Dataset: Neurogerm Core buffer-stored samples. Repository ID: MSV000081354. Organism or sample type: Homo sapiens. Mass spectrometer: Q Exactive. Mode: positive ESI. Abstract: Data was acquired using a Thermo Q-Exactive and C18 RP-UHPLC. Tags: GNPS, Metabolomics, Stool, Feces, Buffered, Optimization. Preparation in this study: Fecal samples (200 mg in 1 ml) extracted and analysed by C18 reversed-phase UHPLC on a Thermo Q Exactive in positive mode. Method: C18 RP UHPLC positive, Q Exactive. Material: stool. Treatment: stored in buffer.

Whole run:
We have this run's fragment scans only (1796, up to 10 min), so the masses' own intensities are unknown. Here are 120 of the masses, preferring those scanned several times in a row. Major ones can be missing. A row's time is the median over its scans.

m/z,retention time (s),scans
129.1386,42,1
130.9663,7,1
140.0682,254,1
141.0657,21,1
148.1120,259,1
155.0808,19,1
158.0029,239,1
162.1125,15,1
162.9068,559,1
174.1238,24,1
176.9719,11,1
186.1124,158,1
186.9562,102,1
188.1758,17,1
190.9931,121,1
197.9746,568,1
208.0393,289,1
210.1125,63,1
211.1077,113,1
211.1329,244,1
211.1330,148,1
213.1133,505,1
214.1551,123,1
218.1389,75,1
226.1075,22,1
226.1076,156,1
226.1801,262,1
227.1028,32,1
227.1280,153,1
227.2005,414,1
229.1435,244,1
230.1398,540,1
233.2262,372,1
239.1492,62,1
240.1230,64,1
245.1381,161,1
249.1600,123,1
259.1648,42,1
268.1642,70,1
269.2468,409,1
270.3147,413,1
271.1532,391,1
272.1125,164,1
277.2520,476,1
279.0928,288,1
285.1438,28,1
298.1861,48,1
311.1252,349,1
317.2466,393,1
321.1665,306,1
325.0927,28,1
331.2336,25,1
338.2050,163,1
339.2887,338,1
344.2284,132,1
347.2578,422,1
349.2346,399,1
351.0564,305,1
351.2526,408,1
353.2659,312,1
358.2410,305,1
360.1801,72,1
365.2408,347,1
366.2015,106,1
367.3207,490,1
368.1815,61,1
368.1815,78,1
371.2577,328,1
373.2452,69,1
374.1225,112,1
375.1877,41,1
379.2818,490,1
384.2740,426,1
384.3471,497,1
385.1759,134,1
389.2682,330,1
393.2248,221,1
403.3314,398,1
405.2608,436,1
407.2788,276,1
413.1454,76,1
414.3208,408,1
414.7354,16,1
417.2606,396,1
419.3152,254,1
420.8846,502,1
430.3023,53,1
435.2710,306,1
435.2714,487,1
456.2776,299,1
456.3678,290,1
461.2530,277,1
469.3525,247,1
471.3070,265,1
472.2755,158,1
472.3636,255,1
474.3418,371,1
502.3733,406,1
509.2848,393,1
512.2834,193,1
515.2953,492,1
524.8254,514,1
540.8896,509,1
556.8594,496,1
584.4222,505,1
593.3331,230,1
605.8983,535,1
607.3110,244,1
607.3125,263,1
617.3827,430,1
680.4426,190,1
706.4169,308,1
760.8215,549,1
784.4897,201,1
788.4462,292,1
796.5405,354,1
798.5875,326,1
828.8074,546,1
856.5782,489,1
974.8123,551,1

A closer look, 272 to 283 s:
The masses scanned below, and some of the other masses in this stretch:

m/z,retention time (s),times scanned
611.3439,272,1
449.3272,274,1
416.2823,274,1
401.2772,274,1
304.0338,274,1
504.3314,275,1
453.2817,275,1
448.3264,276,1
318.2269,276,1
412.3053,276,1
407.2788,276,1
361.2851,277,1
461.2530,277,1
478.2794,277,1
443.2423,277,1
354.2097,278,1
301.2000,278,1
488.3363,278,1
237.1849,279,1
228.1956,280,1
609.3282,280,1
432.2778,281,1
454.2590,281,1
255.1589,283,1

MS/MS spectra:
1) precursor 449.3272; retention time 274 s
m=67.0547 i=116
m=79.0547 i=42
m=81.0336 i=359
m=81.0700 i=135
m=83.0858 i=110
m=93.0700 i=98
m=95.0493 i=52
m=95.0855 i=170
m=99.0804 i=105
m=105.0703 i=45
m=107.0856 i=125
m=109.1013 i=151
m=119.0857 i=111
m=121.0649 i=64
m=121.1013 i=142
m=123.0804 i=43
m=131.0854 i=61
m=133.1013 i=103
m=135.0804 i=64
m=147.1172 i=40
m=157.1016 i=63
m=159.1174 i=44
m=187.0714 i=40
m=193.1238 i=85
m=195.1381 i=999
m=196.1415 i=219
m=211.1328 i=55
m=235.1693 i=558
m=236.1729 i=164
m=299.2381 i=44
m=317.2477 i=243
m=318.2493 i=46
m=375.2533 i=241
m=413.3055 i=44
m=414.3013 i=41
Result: Tentative composition C27H45O5+. This ion alone may not settle the call. (p = 0.74)

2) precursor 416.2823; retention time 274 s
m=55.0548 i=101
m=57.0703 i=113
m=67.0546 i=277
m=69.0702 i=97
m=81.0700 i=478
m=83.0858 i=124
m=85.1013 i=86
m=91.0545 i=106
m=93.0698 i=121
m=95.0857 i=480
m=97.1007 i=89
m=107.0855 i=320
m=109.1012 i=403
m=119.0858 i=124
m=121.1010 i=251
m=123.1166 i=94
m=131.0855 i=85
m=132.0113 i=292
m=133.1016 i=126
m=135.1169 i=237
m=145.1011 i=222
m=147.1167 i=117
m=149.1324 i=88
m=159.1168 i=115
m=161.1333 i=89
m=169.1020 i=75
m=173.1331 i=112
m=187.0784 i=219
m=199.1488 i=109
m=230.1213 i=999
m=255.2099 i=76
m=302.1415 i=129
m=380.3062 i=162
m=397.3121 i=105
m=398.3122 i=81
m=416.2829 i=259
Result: Peaks explained: 230.1213 C11H20NO2S+, 95.0857 C7H11+. Tentative composition C22H42NO4S+. (p = 0.53)

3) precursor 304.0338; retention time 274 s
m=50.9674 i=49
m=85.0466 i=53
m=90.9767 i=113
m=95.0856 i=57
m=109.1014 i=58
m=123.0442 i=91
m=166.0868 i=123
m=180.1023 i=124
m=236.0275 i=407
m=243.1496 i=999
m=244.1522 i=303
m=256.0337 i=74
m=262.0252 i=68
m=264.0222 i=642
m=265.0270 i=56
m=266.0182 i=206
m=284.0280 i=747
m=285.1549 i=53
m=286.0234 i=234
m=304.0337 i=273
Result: Mass differences fit H2O to 286.0234, HF to 284.0280. Low-mass fragments fit 123.0442 C7H7O2+, 95.0856 C7H11+.

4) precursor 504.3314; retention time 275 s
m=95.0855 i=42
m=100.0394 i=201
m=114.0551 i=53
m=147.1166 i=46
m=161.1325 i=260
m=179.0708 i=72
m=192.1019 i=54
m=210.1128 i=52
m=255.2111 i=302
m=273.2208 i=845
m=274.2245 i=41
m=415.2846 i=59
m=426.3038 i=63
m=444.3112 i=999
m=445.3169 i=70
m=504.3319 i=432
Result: Peaks explained: 444.3112 C27H42NO4+, 273.2208 C19H29O+, 255.2111 C19H27+, 179.0708 C10H11O3+, 161.1325 C12H17+, 100.0394 C4H6NO2+. C29H46NO6+; most likely C29H45NO6 as [M+H]+. No structure assigned. (p = 0.95).
Ranked candidates for C29H45NO6 [M+H]+:
  CC(=O)OC1CC(C(=O)O)CNC12OC1CC3C4CCC5CC(O)CCC5(C)C4CCC3(C)C1C2C (in silico), p=0.11
  none of these, p=0.89

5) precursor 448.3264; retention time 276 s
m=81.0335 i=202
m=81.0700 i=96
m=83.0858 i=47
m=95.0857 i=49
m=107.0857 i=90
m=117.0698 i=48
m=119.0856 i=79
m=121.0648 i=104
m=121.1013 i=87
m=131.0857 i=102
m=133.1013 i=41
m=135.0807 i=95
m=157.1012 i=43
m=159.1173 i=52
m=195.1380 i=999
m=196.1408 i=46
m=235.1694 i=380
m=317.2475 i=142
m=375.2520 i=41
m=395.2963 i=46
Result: Formula candidates: C23H46NO7+, score 0.73. Assuming C23H46NO7+: assigned product ions: 235.1694 C15H23O2+, 195.1380 C12H19O2+.

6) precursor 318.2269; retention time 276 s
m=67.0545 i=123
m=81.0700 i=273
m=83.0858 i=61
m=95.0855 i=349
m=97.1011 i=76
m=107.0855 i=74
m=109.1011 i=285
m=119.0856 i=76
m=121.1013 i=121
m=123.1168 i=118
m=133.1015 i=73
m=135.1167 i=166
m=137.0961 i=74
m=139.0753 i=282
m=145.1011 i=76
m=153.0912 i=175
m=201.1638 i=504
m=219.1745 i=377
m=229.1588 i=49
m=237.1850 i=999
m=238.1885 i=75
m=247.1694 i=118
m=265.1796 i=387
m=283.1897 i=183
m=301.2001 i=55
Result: Assigned product ions: 265.1796 C16H25O3+, 237.1850 C15H25O2+, 201.1638 C15H21+. C16H32NO5+; most likely C16H28O5 as [M+NH4]+. No structure assigned. (p = 0.99)

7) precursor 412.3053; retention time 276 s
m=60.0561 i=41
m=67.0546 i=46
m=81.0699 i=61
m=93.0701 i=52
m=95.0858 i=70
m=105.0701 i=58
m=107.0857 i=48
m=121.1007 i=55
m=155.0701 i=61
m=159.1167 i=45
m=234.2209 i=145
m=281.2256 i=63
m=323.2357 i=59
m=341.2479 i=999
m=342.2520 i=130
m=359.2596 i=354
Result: Peaks explained: 359.2596 C23H35O3+, 341.2479 C23H33O2+, 281.2256 C21H29+, 234.2209 C16H28N+, 95.0858 C7H11+, 81.0699 C6H9+. [M+NH4]+ of C23H38O5; best candidate, uncertain: Norcholic acid, CC(CC(=O)O)C1CCC2C3C(O)CC4CC(O)CCC4(C)C3CC(O)C12C. (p = 0.51). Class: Steroids and steroid derivatives.
Ranked candidates for C23H38O5 [M+NH4]+:
  Norcholic acid, CC(CC(=O)O)C1CCC2C3C(O)CC4CC(O)CCC4(C)C3CC(O)C12C, p=0.51
  CC(CCC(=O)O)C1CCC2C1C(O)CC1C2C(O)CC2CC(O)CCC21C, p=0.08
  CC(CCC(=O)O)C1CCC2C3C(O)CC4CC(O)CCC4C3CC(O)C12C, p=0.05
  Noravicholic acid, CC(CC(=O)O)C1C(O)CC2C3C(O)CC4CC(O)CCC4(C)C3CCC21C, p=0.04
  CC(CCC(=O)O)C1C(O)CC2C1CCC1C2C(O)CC2CC(O)CCC21C, p=0.04
  none of these, p=0.28

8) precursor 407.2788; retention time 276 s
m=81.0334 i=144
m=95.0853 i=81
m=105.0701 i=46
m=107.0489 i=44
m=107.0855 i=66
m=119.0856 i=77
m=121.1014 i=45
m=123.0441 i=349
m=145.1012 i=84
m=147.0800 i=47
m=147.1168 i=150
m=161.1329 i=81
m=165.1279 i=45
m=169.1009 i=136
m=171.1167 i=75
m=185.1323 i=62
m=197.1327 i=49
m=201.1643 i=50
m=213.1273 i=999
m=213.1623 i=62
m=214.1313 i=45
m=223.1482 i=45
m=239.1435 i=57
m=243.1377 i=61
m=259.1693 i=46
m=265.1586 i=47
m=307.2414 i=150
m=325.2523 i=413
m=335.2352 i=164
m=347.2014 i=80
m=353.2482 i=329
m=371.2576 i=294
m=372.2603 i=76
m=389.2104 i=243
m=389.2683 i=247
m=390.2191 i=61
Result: Assigned ions: 325.2523 C23H33O+, 213.1273 C15H17O+, 123.0441 C7H7O2+. Composition C24H39O5+; not identified further. (p = 0.99)

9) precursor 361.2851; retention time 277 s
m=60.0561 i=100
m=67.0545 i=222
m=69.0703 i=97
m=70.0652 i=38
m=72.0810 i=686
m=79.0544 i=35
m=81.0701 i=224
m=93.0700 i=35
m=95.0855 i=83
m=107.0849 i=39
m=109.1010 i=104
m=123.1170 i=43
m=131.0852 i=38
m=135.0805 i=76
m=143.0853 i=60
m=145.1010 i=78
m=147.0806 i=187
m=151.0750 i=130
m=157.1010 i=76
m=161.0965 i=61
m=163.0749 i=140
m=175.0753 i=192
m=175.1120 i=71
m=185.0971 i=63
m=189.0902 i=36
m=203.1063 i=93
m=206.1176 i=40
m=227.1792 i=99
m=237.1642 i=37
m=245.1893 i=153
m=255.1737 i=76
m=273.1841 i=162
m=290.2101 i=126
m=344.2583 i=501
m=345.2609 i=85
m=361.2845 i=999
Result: Fragments: 344.2583 C22H34NO2+, 81.0701 C6H9+, 72.0810 C4H10N+, 67.0545 C5H7+. Composition C22H37N2O2+; not identified further. (p = 0.99)

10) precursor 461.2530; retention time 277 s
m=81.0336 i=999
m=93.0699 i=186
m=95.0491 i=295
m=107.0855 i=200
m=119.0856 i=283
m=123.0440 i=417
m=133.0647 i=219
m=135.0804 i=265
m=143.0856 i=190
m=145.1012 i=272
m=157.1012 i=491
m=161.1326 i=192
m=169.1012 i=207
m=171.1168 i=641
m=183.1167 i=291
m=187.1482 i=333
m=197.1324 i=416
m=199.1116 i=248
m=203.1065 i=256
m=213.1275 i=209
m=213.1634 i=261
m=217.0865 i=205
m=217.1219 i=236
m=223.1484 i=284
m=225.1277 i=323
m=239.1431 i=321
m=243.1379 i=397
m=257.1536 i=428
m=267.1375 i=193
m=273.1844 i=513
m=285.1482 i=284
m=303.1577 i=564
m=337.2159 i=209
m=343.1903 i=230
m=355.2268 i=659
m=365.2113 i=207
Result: Fragment formulas: 355.2268 C23H31O3+, 303.1577 C18H23O4+, 171.1168 C13H15+, 81.0336 C5H5O+. C26H37O7+; most likely C26H36O7 as [M+H]+. No structure assigned. (p = 0.93)

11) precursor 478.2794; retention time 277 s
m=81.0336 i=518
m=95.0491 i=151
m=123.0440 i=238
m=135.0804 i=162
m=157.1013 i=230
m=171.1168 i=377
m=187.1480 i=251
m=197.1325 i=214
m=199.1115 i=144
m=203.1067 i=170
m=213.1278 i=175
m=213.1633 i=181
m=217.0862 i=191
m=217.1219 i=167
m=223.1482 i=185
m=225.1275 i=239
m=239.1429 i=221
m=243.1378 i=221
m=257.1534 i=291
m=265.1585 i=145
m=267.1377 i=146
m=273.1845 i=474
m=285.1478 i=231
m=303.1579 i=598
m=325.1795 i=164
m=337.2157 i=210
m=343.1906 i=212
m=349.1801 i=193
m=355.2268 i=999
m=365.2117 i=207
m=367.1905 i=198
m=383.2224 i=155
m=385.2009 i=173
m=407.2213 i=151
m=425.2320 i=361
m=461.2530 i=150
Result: Appears at about the same time as scan 10, and together they fit one molecule, C26H36O7, as [M+H]+ there and [M+NH4]+ here. That would make the ion C26H40NO7+.

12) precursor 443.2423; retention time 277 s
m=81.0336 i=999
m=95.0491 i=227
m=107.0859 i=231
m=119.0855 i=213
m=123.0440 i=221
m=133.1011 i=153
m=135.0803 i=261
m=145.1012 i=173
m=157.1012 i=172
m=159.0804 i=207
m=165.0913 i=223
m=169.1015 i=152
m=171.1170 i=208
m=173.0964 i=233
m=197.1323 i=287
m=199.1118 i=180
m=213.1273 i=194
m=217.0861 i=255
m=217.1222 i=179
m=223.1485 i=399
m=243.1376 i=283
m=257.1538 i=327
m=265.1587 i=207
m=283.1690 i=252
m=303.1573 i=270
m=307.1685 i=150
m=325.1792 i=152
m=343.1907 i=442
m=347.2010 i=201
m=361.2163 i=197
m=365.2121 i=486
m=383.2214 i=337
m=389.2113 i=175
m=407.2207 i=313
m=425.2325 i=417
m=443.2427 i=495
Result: Fragment formulas: 365.2121 C24H29O3+, 343.1907 C21H27O4+, 81.0336 C5H5O+. Composition C26H35O6+; not identified further. (p = 0.95)

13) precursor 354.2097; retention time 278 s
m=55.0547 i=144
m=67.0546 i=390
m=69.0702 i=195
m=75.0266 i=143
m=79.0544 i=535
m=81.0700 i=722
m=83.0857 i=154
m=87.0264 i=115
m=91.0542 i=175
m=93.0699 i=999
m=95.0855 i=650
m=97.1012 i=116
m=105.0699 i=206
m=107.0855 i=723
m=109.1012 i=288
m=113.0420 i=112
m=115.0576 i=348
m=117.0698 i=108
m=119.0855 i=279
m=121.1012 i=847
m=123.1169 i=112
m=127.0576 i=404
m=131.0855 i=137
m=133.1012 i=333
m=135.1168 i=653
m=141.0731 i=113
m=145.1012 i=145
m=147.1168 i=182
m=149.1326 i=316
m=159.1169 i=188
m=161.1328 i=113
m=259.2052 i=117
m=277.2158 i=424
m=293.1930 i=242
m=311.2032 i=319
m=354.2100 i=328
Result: Fragments: 121.1012 C9H13+, 107.0855 C8H11+, 93.0699 C7H9+, 81.0700 C6H9+. Tentative composition C19H32NO3S+. (p = 0.70)

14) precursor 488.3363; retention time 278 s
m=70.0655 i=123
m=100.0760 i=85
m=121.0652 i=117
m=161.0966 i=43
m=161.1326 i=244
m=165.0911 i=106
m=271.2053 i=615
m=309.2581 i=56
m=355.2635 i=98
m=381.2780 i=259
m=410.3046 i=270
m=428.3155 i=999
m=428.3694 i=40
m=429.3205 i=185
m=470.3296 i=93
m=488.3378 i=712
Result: Assigned ions: 428.3155 C27H42NO3+, 410.3046 C27H40NO2+, 271.2053 C19H27O+. Composition C29H46NO5+; not identified further. (p = 1.00) Class: Steroids and steroid derivatives.

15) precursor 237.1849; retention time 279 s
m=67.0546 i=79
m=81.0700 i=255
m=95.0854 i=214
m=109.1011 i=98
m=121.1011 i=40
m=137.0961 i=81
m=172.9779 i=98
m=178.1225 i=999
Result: Assigned ions: 137.0961 C9H13O+, 121.1011 C9H13+, 109.1011 C8H13+, 95.0854 C7H11+, 81.0700 C6H9+, 67.0546 C5H7+. Composition C15H25O2+; not identified further. Some main peaks are unassigned, so the spectrum may be mixed.

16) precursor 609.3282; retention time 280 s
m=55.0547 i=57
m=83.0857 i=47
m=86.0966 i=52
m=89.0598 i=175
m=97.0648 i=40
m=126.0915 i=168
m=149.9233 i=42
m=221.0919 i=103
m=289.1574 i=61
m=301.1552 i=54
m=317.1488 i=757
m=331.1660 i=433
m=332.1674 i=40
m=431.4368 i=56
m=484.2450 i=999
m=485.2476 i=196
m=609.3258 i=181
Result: Assigned ions: 484.2450 C26H34N3O6+, 317.1488 C17H21N2O4+. C33H45N4O7+; most likely C33H44N4O7 as [M+H]+. No structure assigned. (p = 0.96) Class: Tetrapyrroles and derivatives.

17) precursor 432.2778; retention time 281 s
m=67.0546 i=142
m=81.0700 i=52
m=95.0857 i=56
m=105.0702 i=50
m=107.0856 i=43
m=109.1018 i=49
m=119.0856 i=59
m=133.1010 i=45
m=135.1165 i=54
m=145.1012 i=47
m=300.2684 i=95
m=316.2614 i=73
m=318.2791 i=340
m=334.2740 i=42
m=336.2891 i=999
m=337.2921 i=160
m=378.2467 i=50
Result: Assigned product ions: 336.2891 C21H38NO2+, 318.2791 C21H36NO+. Tentative composition C22H42NO5S+. (p = 0.55)

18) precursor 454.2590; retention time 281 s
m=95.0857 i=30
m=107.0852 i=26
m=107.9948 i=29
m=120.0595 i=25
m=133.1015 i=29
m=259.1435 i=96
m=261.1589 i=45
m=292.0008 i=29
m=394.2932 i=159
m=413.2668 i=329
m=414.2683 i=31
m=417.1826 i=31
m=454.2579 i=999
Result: Low-mass fragments fit 133.1015 C10H13+, 107.0852 C8H11+, 95.0857 C7H11+.

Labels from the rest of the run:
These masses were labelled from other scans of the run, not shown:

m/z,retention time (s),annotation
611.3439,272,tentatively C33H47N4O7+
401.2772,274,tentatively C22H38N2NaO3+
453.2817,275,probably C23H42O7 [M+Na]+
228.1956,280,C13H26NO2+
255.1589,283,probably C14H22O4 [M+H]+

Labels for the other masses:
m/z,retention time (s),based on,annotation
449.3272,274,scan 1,tentatively C27H45O5+
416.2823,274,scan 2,tentatively C22H42NO4S+
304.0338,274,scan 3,not assigned
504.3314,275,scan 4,probably C29H45NO6 [M+H]+
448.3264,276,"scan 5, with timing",probably [M+NH4]+ of the molecule that gives 453.2817 (C23H42O7)
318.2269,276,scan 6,probably C16H28O5 [M+NH4]+
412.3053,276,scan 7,"tentatively Norcholic acid, C23H38O5 [M+NH4]+"
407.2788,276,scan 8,C24H39O5+
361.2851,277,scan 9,C22H37N2O2+
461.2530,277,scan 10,probably C26H36O7 [M+H]+
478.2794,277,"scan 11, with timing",probably [M+NH4]+ of the molecule that gives 461.2530 (C26H36O7)
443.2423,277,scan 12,C26H35O6+
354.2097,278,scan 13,tentatively C19H32NO3S+
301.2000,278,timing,probably [M+H]+ of the molecule that gives 318.2269 (C16H28O5)
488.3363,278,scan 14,C29H46NO5+
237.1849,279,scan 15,probably C15H25O2+ (the spectrum may be mixed)
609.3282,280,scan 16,probably C33H44N4O7 [M+H]+
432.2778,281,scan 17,tentatively C22H42NO5S+
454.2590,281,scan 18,not assigned

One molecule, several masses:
- At 275 s, 2 masses probably come from one molecule, C23H42O7: 453.2817 [M+Na]+ and 448.3264 [M+NH4]+.
- At 276 s, 2 masses probably come from one molecule, C16H28O5: 318.2269 [M+NH4]+ and 301.2000 [M+H]+.
- At 277 s, 2 masses probably come from one molecule, C26H36O7: 461.2530 [M+H]+ and 478.2794 [M+NH4]+.